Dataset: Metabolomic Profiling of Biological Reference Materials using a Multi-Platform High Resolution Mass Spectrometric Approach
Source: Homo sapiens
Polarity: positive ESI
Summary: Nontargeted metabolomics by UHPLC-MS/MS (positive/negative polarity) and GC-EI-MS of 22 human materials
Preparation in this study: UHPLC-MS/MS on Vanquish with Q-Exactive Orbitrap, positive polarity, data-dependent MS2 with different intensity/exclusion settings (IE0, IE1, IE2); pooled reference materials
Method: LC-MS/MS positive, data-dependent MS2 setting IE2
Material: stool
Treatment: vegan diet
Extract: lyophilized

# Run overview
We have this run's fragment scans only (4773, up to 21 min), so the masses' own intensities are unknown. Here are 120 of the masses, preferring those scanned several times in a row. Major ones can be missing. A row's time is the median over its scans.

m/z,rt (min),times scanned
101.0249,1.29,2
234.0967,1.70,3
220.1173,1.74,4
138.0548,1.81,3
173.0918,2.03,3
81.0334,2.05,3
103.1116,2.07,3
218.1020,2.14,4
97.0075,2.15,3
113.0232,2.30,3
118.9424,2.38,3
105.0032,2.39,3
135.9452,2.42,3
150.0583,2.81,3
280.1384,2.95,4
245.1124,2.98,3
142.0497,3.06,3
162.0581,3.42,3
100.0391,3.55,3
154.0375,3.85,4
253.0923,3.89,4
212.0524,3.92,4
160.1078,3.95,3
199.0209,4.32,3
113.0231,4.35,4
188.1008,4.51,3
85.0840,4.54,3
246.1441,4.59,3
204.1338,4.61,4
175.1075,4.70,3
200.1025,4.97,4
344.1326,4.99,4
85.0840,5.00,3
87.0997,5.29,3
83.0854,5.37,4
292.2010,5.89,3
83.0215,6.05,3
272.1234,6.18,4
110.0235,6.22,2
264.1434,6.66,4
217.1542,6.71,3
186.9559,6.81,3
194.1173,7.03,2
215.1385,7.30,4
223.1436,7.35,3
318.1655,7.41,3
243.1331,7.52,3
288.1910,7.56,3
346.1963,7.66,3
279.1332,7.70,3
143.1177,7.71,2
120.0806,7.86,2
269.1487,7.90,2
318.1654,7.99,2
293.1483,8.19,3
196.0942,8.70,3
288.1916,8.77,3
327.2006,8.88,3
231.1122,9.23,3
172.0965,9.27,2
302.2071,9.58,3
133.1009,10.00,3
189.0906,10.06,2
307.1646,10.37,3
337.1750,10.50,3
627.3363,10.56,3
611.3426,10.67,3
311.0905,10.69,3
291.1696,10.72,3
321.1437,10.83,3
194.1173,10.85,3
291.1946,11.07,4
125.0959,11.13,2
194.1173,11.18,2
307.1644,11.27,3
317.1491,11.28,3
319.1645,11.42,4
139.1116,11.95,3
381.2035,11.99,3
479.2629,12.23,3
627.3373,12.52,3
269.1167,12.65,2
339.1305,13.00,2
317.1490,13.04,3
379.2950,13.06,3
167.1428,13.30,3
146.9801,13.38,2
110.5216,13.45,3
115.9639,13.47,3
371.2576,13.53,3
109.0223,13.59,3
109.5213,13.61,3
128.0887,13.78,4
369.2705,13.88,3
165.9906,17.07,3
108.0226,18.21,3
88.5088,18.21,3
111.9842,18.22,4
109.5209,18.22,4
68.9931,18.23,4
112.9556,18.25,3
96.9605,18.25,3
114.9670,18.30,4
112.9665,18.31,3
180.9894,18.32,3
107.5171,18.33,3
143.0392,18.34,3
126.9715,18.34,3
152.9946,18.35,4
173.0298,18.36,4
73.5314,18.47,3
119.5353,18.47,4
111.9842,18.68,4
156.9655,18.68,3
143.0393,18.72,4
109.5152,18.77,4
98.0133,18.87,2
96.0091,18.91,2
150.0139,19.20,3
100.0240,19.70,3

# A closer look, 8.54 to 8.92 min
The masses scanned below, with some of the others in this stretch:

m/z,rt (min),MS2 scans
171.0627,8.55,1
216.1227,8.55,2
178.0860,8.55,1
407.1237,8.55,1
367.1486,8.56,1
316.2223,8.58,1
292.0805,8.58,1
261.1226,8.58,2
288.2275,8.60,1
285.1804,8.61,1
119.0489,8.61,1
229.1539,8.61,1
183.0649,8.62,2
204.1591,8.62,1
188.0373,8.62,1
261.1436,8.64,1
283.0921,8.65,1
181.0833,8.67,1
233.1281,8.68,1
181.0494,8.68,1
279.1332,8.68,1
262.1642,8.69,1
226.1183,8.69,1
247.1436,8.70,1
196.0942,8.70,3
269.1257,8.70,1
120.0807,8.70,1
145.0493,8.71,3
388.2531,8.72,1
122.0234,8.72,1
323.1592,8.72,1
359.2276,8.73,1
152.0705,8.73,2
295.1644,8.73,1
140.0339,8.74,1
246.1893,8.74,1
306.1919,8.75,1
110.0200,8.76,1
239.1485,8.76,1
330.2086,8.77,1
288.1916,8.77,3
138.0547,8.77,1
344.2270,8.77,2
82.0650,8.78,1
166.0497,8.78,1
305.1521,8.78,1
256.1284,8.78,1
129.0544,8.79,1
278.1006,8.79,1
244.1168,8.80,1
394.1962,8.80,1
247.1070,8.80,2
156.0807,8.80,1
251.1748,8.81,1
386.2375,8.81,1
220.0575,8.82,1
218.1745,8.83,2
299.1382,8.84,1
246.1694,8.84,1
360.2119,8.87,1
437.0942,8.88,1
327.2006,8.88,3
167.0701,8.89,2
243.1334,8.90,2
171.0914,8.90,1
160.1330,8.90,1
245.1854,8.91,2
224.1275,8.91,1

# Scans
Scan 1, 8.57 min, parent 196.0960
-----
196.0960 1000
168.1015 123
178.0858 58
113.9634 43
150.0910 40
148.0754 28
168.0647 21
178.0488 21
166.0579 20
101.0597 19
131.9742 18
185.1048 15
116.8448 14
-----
Composition C10H14NO3+; not identified further.
Peak assignments: m/z 196.0960 C10H14NO3+ precursor; m/z 178.0858 C10H12NO2+ (H2O lost); m/z 168.1015 C9H14NO2+ (CO lost); m/z 168.0647 C8H10NO3+ (C2H4 lost); m/z 150.0910 C9H12NO+ (CH2O2 lost); m/z 148.0754 C9H10NO+ (CH4O2 lost); m/z 101.0597 C5H9O2+ (C5H5NO lost)

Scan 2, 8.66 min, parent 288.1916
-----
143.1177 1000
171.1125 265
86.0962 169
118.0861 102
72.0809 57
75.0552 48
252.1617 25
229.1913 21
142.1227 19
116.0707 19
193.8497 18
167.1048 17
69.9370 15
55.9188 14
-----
C13H26N3O4+; most likely C13H25N3O4 as [M+H]+. No structure assigned.
Chance of each structure for C13H25N3O4 [M+H]+: Gly-Ile-Val, CCC(C)C(NC(=O)CN)C(=O)NC(C(=O)O)C(C)C 0.23; Gly-Leu-Val, CC(C)CC(NC(=O)CN)C(=O)NC(C(=O)O)C(C)C 0.07; none of these 0.70
Peak assignments: m/z 171.1125 C8H15N2O2+; m/z 143.1177 C7H15N2O+; m/z 118.0861 C5H12NO2+; m/z 86.0962 C5H12N+; m/z 75.0552 C2H7N2O+; m/z 72.0809 C4H10N+

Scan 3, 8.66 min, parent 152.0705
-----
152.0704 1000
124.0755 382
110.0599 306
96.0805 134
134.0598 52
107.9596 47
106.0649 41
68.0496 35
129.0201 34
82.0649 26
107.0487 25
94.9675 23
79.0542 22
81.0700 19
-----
Composition C8H10NO2+; not identified further. Possibly formed in the source.
Peak assignments: m/z 152.0704 C8H10NO2+ precursor; m/z 134.0598 C8H8NO+ (H2O lost); m/z 124.0755 C7H10NO+ (CO lost); m/z 110.0599 C6H8NO+ (C2H2O lost); m/z 107.0487 C7H7O+ (CH3NO lost); m/z 106.0649 C7H8N+ (CH2O2 lost); m/z 96.0805 C6H10N+ (C2O2 lost); m/z 82.0649 C5H8N+ (C3H2O2 lost); m/z 81.0700 C6H9+ (C2HNO2 lost); m/z 79.0542 C6H7+ (C2H3NO2 lost); m/z 68.0496 C4H6N+ (C4H4O2 lost)

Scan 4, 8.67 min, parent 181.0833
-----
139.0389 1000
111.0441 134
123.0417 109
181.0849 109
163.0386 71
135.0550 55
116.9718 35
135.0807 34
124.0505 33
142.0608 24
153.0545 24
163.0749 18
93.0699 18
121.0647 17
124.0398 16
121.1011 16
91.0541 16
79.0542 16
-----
Best ion formula, uncertain: C8H14NaO3+. The call may need more than this one scan. Much of the strong signal is not assigned to this ion.

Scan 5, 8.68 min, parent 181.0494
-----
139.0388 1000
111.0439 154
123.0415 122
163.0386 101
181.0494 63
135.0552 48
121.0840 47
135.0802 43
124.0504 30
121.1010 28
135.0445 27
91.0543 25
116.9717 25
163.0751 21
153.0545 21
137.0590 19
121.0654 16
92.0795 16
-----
C9H9O4+; most likely C9H8O4 as [M+H]+. No structure assigned.
Peak assignments: m/z 181.0494 C9H9O4+ precursor; m/z 163.0386 C9H7O3+ (H2O lost); m/z 139.0388 C7H7O3+ (C2H2O lost); m/z 111.0439 C6H7O2+ (C3H2O2 lost)

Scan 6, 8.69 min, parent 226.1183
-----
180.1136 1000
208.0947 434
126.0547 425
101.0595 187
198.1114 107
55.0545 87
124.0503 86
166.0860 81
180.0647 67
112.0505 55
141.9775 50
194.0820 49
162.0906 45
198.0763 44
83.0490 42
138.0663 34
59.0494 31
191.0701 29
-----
C10H16N3O3+; most likely C10H15N3O3 as [M+H]+. No structure assigned. Likely class: Carboxylic acids and derivatives.
Peak assignments: m/z 180.1136 C9H14N3O+ (CH2O2 lost); m/z 180.0647 C9H10NO3+ (CH6N2 lost); m/z 166.0860 C9H12NO2+ (CH4N2O lost); m/z 126.0547 C6H8NO2+; m/z 124.0503 C5H6N3O+; m/z 112.0505 C4H6N3O+; m/z 101.0595 C5H9O2+; m/z 83.0490 C5H7O+; m/z 55.0545 C4H7+

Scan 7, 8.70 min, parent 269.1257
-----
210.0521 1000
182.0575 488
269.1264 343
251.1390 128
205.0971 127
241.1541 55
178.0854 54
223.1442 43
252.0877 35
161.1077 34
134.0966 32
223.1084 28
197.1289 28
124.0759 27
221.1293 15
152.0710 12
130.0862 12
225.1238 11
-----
Tentatively Hypaphorine, C[N+](C)(C)C(Cc1c[nH]c2ccccc12)C(=O)O or a related isomer (C14H18N2O2, [M+Na]+).
Chance of each structure: 3-(1H-indol-3-yl)-2-(propylamino)propanoic acid, CCCNC(Cc1c[nH]c2ccccc12)C(=O)O as [M+Na]+ 0.13; Hypaphorine, C[N+](C)(C)C(Cc1c[nH]c2ccccc12)C(=O)O as [M+Na]+ 0.13; none of these 0.74
Peak assignments: m/z 269.1264 C14H18N2NaO2+ precursor; m/z 210.0521 C11H9NNaO2+ (C3H9N lost); m/z 205.0971 C11H13N2O2+ (C3H5Na lost); m/z 182.0575 C10H9NNaO+ (C4H9NO lost); m/z 178.0854 C10H12NO2+ (C4H6NNa lost)

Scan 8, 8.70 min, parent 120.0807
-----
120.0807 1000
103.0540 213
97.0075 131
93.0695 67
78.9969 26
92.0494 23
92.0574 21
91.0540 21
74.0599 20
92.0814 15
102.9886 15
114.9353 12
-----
Composition C8H10N+; not identified further.
Peak assignments: m/z 120.0807 C8H10N+ precursor; m/z 103.0540 C8H7+ (NH3 lost); m/z 93.0695 C7H9+ (HCN lost); m/z 92.0494 C6H6N+ (C2H4 lost); m/z 91.0540 C7H7+ (CH3N lost)

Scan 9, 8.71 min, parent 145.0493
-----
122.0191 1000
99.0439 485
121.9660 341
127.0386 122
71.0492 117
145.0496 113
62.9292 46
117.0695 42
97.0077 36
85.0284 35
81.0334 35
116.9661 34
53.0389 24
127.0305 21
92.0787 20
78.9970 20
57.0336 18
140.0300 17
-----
Composition C6H9O4+; not identified further. Much of the strong signal is not assigned to this ion.

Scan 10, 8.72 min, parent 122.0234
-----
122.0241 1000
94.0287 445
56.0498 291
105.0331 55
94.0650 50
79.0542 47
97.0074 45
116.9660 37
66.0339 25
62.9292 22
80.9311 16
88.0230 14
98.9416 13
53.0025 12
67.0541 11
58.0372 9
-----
Composition C6H4NO2+; not identified further.

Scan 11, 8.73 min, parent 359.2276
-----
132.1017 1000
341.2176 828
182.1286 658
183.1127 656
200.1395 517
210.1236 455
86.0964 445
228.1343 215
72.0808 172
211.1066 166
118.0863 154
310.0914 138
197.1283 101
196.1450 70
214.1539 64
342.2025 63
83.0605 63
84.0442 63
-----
Tentatively Gln-Val-Leu, CC(C)CC(NC(=O)C(NC(=O)C(N)CCC(N)=O)C(C)C)C(=O)O or a related isomer (C16H30N4O5, [M+H]+).
Peak assignments: m/z 342.2025 C16H28N3O5+ (NH3 lost); m/z 341.2176 C16H29N4O4+ (H2O lost); m/z 228.1343 C10H18N3O3+; m/z 214.1539 C10H20N3O2+; m/z 211.1066 C10H15N2O3+; m/z 210.1236 C10H16N3O2+; m/z 200.1395 C9H18N3O2+; m/z 197.1283 C10H17N2O2+; m/z 196.1450 C10H18N3O+; m/z 183.1127 C9H15N2O2+; m/z 182.1286 C9H16N3O+; m/z 132.1017 C6H14NO2+; m/z 118.0863 C5H12NO2+; m/z 86.0964 C5H12N+; m/z 84.0442 C4H6NO+; m/z 83.0605 C4H7N2+; m/z 72.0808 C4H10N+

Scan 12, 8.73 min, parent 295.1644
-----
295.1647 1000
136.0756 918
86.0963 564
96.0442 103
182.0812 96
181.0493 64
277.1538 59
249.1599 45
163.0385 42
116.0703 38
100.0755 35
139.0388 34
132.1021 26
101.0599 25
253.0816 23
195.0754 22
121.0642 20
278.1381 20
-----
[M+H]+ of C15H22N2O4; probably Ile-Tyr, CCC(C)C(N)C(=O)NC(Cc1ccc(O)cc1)C(=O)O or a near isomer. Likely class: Carboxylic acids and derivatives.
Peak assignments: m/z 295.1647 C15H23N2O4+ precursor; m/z 277.1538 C15H21N2O3+ (H2O lost); m/z 249.1599 C14H21N2O2+ (CH2O2 lost); m/z 182.0812 C9H12NO3+; m/z 181.0493 C9H9O4+; m/z 163.0385 C9H7O3+; m/z 136.0756 C8H10NO+; m/z 116.0703 C5H10NO2+; m/z 96.0442 C5H6NO+; m/z 86.0963 C5H12N+

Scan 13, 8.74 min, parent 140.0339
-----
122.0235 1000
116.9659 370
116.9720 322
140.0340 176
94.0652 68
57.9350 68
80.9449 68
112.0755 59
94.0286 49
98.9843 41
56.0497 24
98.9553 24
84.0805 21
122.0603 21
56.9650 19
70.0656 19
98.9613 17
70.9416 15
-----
C6H6NO3+; most likely C6H5NO3 as [M+H]+. No structure assigned.
Chance of each structure for C6H5NO3 [M+H]+: 2-hydroxy-2H-pyridine-5-carboxylic acid, O=C(O)C1=C=NC(O)C=C1 0.05; 5-formyl-1H-pyrrole-2-carboxylic acid, O=Cc1ccc(C(=O)O)[nH]1 0.05; none of these 0.90
Peak assignments: m/z 140.0340 C6H6NO3+ precursor; m/z 122.0235 C6H4NO2+ (H2O lost); m/z 94.0286 C5H4NO+ (CH2O2 lost)

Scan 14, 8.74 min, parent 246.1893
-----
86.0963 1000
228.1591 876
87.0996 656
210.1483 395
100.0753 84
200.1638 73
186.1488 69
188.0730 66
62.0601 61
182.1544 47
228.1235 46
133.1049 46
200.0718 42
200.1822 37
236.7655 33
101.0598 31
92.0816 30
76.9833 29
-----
Small ions: 100.0753 C5H10NO+, 86.0963 C5H12N+, 62.0601 C2H8NO+. Commonly read as 86.0963 (leucine or isoleucine immonium), though other structures fit. No formula scored well. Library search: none.

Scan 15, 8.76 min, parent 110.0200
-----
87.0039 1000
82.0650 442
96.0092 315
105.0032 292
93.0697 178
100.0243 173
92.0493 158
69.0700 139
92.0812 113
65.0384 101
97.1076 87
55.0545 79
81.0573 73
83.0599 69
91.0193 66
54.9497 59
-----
Reads as inorganic or metal-containing ion. This scan alone may not settle the call.

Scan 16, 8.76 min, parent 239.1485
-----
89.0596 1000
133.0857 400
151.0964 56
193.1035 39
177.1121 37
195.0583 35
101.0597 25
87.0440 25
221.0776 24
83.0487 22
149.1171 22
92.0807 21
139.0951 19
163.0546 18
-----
[M+H]+ of C10H22O6; probably pentaethylene glycol, OCCOCCOCCOCCOCCO or a near isomer. Likely class: Organooxygen compounds.
Chance of each structure for C10H22O6 [M+H]+: pentaethylene glycol, OCCOCCOCCOCCOCCO 0.41; none of these 0.59
Peak assignments: m/z 151.0964 C6H15O4+ (C4H8O2 lost); m/z 133.0857 C6H13O3+; m/z 89.0596 C4H9O2+

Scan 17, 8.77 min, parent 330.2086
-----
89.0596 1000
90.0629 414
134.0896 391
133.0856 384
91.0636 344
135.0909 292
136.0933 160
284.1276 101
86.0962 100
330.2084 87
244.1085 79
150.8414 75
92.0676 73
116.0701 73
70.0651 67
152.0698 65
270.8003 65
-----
Small ions: 133.0856 C6H13O3+, 116.0701 C5H10NO2+, 89.0596 C4H9O2+, 86.0962 C5H12N+, 70.0651 C4H8N+. Commonly read as 133.0856 (polyethylene glycol unit), 89.0596 (polyethylene glycol unit), though other structures fit. No formula scored well. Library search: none.

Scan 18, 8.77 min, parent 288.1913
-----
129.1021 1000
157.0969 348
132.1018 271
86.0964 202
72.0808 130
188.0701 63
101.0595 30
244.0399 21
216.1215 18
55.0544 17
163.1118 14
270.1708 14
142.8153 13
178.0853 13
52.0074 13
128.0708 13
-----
C13H26N3O4+; most likely C13H25N3O4 as [M+H]+. No structure assigned. Likely class: Carboxylic acids and derivatives.
Chance of each structure for C13H25N3O4 [M+H]+: Gly-Val-Leu, CC(C)CC(NC(=O)C(NC(=O)CN)C(C)C)C(=O)O 0.32; Gly-Val-Ile, CCC(C)C(NC(=O)C(NC(=O)CN)C(C)C)C(=O)O 0.07; none of these 0.61
Peak assignments: m/z 157.0969 C7H13N2O2+; m/z 132.1018 C6H14NO2+; m/z 129.1021 C6H13N2O+; m/z 86.0964 C5H12N+; m/z 72.0808 C4H10N+

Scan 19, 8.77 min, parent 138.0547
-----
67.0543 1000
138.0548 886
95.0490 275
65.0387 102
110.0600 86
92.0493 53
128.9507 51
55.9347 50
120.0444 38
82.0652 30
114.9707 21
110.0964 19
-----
Composition C7H8NO2+; not identified further.
Peak assignments: m/z 138.0548 C7H8NO2+ precursor; m/z 110.0600 C6H8NO+ (CO lost); m/z 95.0490 C6H7O+ (HNCO lost); m/z 92.0493 C6H6N+ (CH2O2 lost); m/z 67.0543 C5H7+ (C2HNO2 lost); m/z 65.0387 C5H5+ (C2H3NO2 lost)

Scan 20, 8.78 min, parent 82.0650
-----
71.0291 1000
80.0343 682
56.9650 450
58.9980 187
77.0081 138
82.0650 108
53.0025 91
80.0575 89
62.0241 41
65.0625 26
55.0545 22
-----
Composition C5H8N+; not identified further. Another ion of the same compound would help confirm this. Much of the strong signal is not assigned to this ion.

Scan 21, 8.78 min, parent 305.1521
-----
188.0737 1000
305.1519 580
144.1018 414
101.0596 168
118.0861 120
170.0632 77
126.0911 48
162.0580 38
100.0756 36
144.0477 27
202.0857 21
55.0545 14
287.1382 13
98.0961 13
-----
C13H25N2O4S+; most likely C13H24N2O4S as [M+H]+. No structure assigned. This scan alone may not settle the call.
Peak assignments: m/z 305.1519 C13H25N2O4S+ precursor; m/z 188.0737 C8H14NO2S+; m/z 170.0632 C8H12NOS+; m/z 144.1018 C7H14NO2+; m/z 126.0911 C7H12NO+; m/z 118.0861 C5H12NO2+; m/z 101.0596 C5H9O2+

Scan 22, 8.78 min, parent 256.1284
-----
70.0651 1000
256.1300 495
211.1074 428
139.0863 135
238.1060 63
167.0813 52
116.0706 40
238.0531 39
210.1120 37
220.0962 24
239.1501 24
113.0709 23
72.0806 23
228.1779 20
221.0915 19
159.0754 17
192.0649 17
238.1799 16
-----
Composition C11H18N3O4+; not identified further.
Peak assignments: m/z 256.1300 C11H18N3O4+ precursor; m/z 211.1074 C10H15N2O3+ (CH3NO lost); m/z 167.0813 C8H11N2O2+ (C3H7NO2 lost); m/z 139.0863 C7H11N2O+; m/z 70.0651 C4H8N+

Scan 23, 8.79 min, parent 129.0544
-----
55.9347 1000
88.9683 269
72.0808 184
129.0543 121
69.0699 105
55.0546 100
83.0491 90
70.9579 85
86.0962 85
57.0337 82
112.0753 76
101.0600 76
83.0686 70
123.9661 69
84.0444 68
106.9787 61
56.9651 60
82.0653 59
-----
Composition C6H9O3+; not identified further. This scan alone may not settle the call.

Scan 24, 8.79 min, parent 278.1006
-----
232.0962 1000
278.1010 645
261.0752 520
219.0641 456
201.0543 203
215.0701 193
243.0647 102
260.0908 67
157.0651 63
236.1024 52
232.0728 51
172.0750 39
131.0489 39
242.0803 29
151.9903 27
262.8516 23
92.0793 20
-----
Best ion formula, uncertain: C14H16NO5+.
Peak assignments: m/z 278.1010 C14H16NO5+ precursor; m/z 261.0752 C14H13O5+ (NH3 lost); m/z 260.0908 C14H14NO4+ (H2O lost); m/z 243.0647 C14H11O4+ (H2O + NH3 lost); m/z 232.0962 C13H14NO3+ (CH2O2 lost); m/z 219.0641 C12H11O4+ (C2H5NO lost); m/z 215.0701 C13H11O3+ (CH5NO2 lost); m/z 201.0543 C12H9O3+ (C2H7NO2 lost); m/z 157.0651 C11H9O+

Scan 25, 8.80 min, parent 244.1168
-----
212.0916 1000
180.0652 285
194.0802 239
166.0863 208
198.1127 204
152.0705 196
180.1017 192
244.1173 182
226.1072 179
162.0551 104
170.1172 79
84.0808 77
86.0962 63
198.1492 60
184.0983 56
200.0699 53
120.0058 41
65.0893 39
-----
C11H18NO5+; most likely C11H17NO5 as [M+H]+. No structure assigned.
Peak assignments: m/z 244.1173 C11H18NO5+ precursor; m/z 226.1072 C11H16NO4+ (H2O lost); m/z 212.0916 C10H14NO4+ (CH4O lost); m/z 198.1127 C10H16NO3+ (CH2O2 lost); m/z 194.0802 C10H12NO3+; m/z 180.1017 C10H14NO2+ (CH2O2 + H2O lost); m/z 180.0652 C9H10NO3+; m/z 170.1172 C9H16NO2+ (C2H2O3 lost); m/z 166.0863 C9H12NO2+ (C2H6O3 lost); m/z 162.0551 C9H8NO2+; m/z 152.0705 C8H10NO2+ (C3H8O3 lost); m/z 86.0962 C5H12N+; m/z 84.0808 C5H10N+

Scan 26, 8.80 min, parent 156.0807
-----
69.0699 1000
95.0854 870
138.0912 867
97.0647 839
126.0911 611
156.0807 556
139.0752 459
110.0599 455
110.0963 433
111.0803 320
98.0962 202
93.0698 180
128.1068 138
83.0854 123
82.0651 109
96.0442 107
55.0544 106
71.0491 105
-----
No formula scored well. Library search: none.

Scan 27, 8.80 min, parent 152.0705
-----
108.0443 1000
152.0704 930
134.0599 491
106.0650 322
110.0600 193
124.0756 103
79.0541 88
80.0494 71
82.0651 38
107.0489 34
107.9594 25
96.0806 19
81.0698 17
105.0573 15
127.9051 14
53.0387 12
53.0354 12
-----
Composition C8H10NO2+; not identified further.
Peak assignments: m/z 152.0704 C8H10NO2+ precursor; m/z 134.0599 C8H8NO+ (H2O lost); m/z 124.0756 C7H10NO+ (CO lost); m/z 110.0600 C6H8NO+ (C2H2O lost); m/z 108.0443 C6H6NO+ (C2H4O lost); m/z 106.0650 C7H8N+ (CH2O2 lost); m/z 80.0494 C5H6N+ (C3H4O2 lost); m/z 79.0541 C6H7+ (C2H3NO2 lost)

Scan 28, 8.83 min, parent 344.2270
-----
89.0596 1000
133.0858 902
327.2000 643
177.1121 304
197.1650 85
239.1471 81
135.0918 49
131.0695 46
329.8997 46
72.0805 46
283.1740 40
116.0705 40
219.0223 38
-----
[M+NH4]+ of C14H30O8: heptaethylene glycol, OCCOCCOCCOCCOCCOCCOCCO. Likely class: Organooxygen compounds.
Chance of each structure for C14H30O8 [M+NH4]+: heptaethylene glycol, OCCOCCOCCOCCOCCOCCOCCO 0.94; none of these 0.06
Peak assignments: m/z 327.2000 C14H31O8+ (NH3 lost); m/z 177.1121 C8H17O4+ (piece *CCOCCOCCOCCO); m/z 133.0858 C6H13O3+ (piece *CCOCCOCCO); m/z 131.0695 C6H11O3+; m/z 89.0596 C4H9O2+ (piece *CCOCCO)

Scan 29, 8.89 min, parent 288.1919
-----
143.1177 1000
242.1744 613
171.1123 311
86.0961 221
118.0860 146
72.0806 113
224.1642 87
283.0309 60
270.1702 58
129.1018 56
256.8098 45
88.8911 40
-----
C13H26N3O4+; most likely C13H25N3O4 as [M+H]+. No structure assigned.
Chance of each structure for C13H25N3O4 [M+H]+: Gly-Ile-Val, CCC(C)C(NC(=O)CN)C(=O)NC(C(=O)O)C(C)C 0.23; Gly-Leu-Val, CC(C)CC(NC(=O)CN)C(=O)NC(C(=O)O)C(C)C 0.07; none of these 0.70
Peak assignments: m/z 171.1123 C8H15N2O2+; m/z 143.1177 C7H15N2O+; m/z 129.1018 C6H13N2O+; m/z 118.0860 C5H12NO2+; m/z 86.0961 C5H12N+; m/z 72.0806 C4H10N+

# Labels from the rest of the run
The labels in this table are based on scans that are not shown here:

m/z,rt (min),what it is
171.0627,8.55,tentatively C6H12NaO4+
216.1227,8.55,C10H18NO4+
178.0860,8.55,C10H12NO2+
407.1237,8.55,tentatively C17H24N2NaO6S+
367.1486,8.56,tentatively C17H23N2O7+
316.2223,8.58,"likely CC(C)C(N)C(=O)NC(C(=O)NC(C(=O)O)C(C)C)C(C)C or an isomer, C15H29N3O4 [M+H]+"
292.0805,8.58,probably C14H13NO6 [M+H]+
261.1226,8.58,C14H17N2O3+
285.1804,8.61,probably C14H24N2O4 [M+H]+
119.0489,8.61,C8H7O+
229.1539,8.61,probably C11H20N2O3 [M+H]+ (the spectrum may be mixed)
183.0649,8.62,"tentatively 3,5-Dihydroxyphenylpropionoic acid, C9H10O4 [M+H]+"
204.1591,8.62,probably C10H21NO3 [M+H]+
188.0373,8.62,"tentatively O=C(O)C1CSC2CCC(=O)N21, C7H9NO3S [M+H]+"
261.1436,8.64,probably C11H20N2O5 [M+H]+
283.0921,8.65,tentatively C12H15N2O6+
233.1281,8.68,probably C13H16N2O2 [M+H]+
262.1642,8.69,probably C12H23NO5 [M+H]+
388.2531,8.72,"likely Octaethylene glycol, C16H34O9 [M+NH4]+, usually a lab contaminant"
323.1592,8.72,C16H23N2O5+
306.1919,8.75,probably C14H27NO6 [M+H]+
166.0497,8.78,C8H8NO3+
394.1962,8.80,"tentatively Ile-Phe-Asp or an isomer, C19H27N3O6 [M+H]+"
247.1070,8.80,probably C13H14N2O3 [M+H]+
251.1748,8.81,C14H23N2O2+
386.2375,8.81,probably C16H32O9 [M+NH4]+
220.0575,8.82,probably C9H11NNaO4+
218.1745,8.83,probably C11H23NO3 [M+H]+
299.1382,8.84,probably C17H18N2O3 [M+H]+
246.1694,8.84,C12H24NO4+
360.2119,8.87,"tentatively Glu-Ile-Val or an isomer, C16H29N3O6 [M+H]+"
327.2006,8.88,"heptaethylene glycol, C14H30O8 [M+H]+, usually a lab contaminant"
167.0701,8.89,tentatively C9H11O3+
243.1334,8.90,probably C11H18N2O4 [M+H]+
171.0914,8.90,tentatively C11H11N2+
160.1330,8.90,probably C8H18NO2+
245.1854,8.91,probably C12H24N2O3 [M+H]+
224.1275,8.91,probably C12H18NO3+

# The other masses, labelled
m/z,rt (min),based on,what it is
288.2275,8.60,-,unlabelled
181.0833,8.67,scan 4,tentatively C8H14NaO3+ (the spectrum may be mixed)
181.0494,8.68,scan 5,probably C9H8O4 [M+H]+
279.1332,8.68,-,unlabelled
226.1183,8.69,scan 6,probably C10H15N3O3 [M+H]+
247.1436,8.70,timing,probably [M+H]+ of the molecule that gives 269.1257 (tentatively Hypaphorine or an isomer)
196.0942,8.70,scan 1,C10H14NO3+
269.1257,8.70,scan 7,"tentatively Hypaphorine or an isomer, C14H18N2O2 [M+Na]+"
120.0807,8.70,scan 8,C8H10N+
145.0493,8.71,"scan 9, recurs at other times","probably C6H9O4+ (the spectrum may be mixed) (perhaps background, or a peak's tail)"
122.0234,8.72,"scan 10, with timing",probably [M+H-H2O]+ of the molecule that gives 140.0339 (C6H5NO3)
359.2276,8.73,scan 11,"tentatively Gln-Val-Leu or an isomer, C16H30N4O5 [M+H]+"
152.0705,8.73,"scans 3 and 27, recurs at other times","C8H10NO2+ (perhaps background, or a peak's tail)"
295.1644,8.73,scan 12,"likely Ile-Tyr or an isomer, C15H22N2O4 [M+H]+"
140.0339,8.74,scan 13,probably C6H5NO3 [M+H]+
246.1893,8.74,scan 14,unlabelled
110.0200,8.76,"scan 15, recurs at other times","probably an inorganic or metal-containing ion (perhaps background, or a peak's tail)"
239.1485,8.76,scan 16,"likely pentaethylene glycol or an isomer, C10H22O6 [M+H]+, usually a lab contaminant"
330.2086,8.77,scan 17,unlabelled
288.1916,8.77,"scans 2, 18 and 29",probably C13H25N3O4 [M+H]+
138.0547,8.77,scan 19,C7H8NO2+
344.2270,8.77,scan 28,"heptaethylene glycol, C14H30O8 [M+NH4]+, usually a lab contaminant"
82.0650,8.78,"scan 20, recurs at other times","probably C5H8N+ (the spectrum may be mixed) (perhaps background, or a peak's tail)"
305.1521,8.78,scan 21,probably C13H24N2O4S [M+H]+
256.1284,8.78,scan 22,C11H18N3O4+
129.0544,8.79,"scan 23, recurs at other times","probably C6H9O3+ (perhaps background, or a peak's tail)"
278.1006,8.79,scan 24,tentatively C14H16NO5+
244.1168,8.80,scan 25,probably C11H17NO5 [M+H]+
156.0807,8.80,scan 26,unlabelled
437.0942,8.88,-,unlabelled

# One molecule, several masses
- At 8.70 min, 2 masses probably come from one molecule, tentatively Hypaphorine or an isomer (C14H18N2O2): 269.1257 [M+Na]+ and 247.1436 [M+H]+.
- At 8.74 min, 2 masses probably come from one molecule, C6H5NO3: 140.0339 [M+H]+ and 122.0234 [M+H-H2O]+.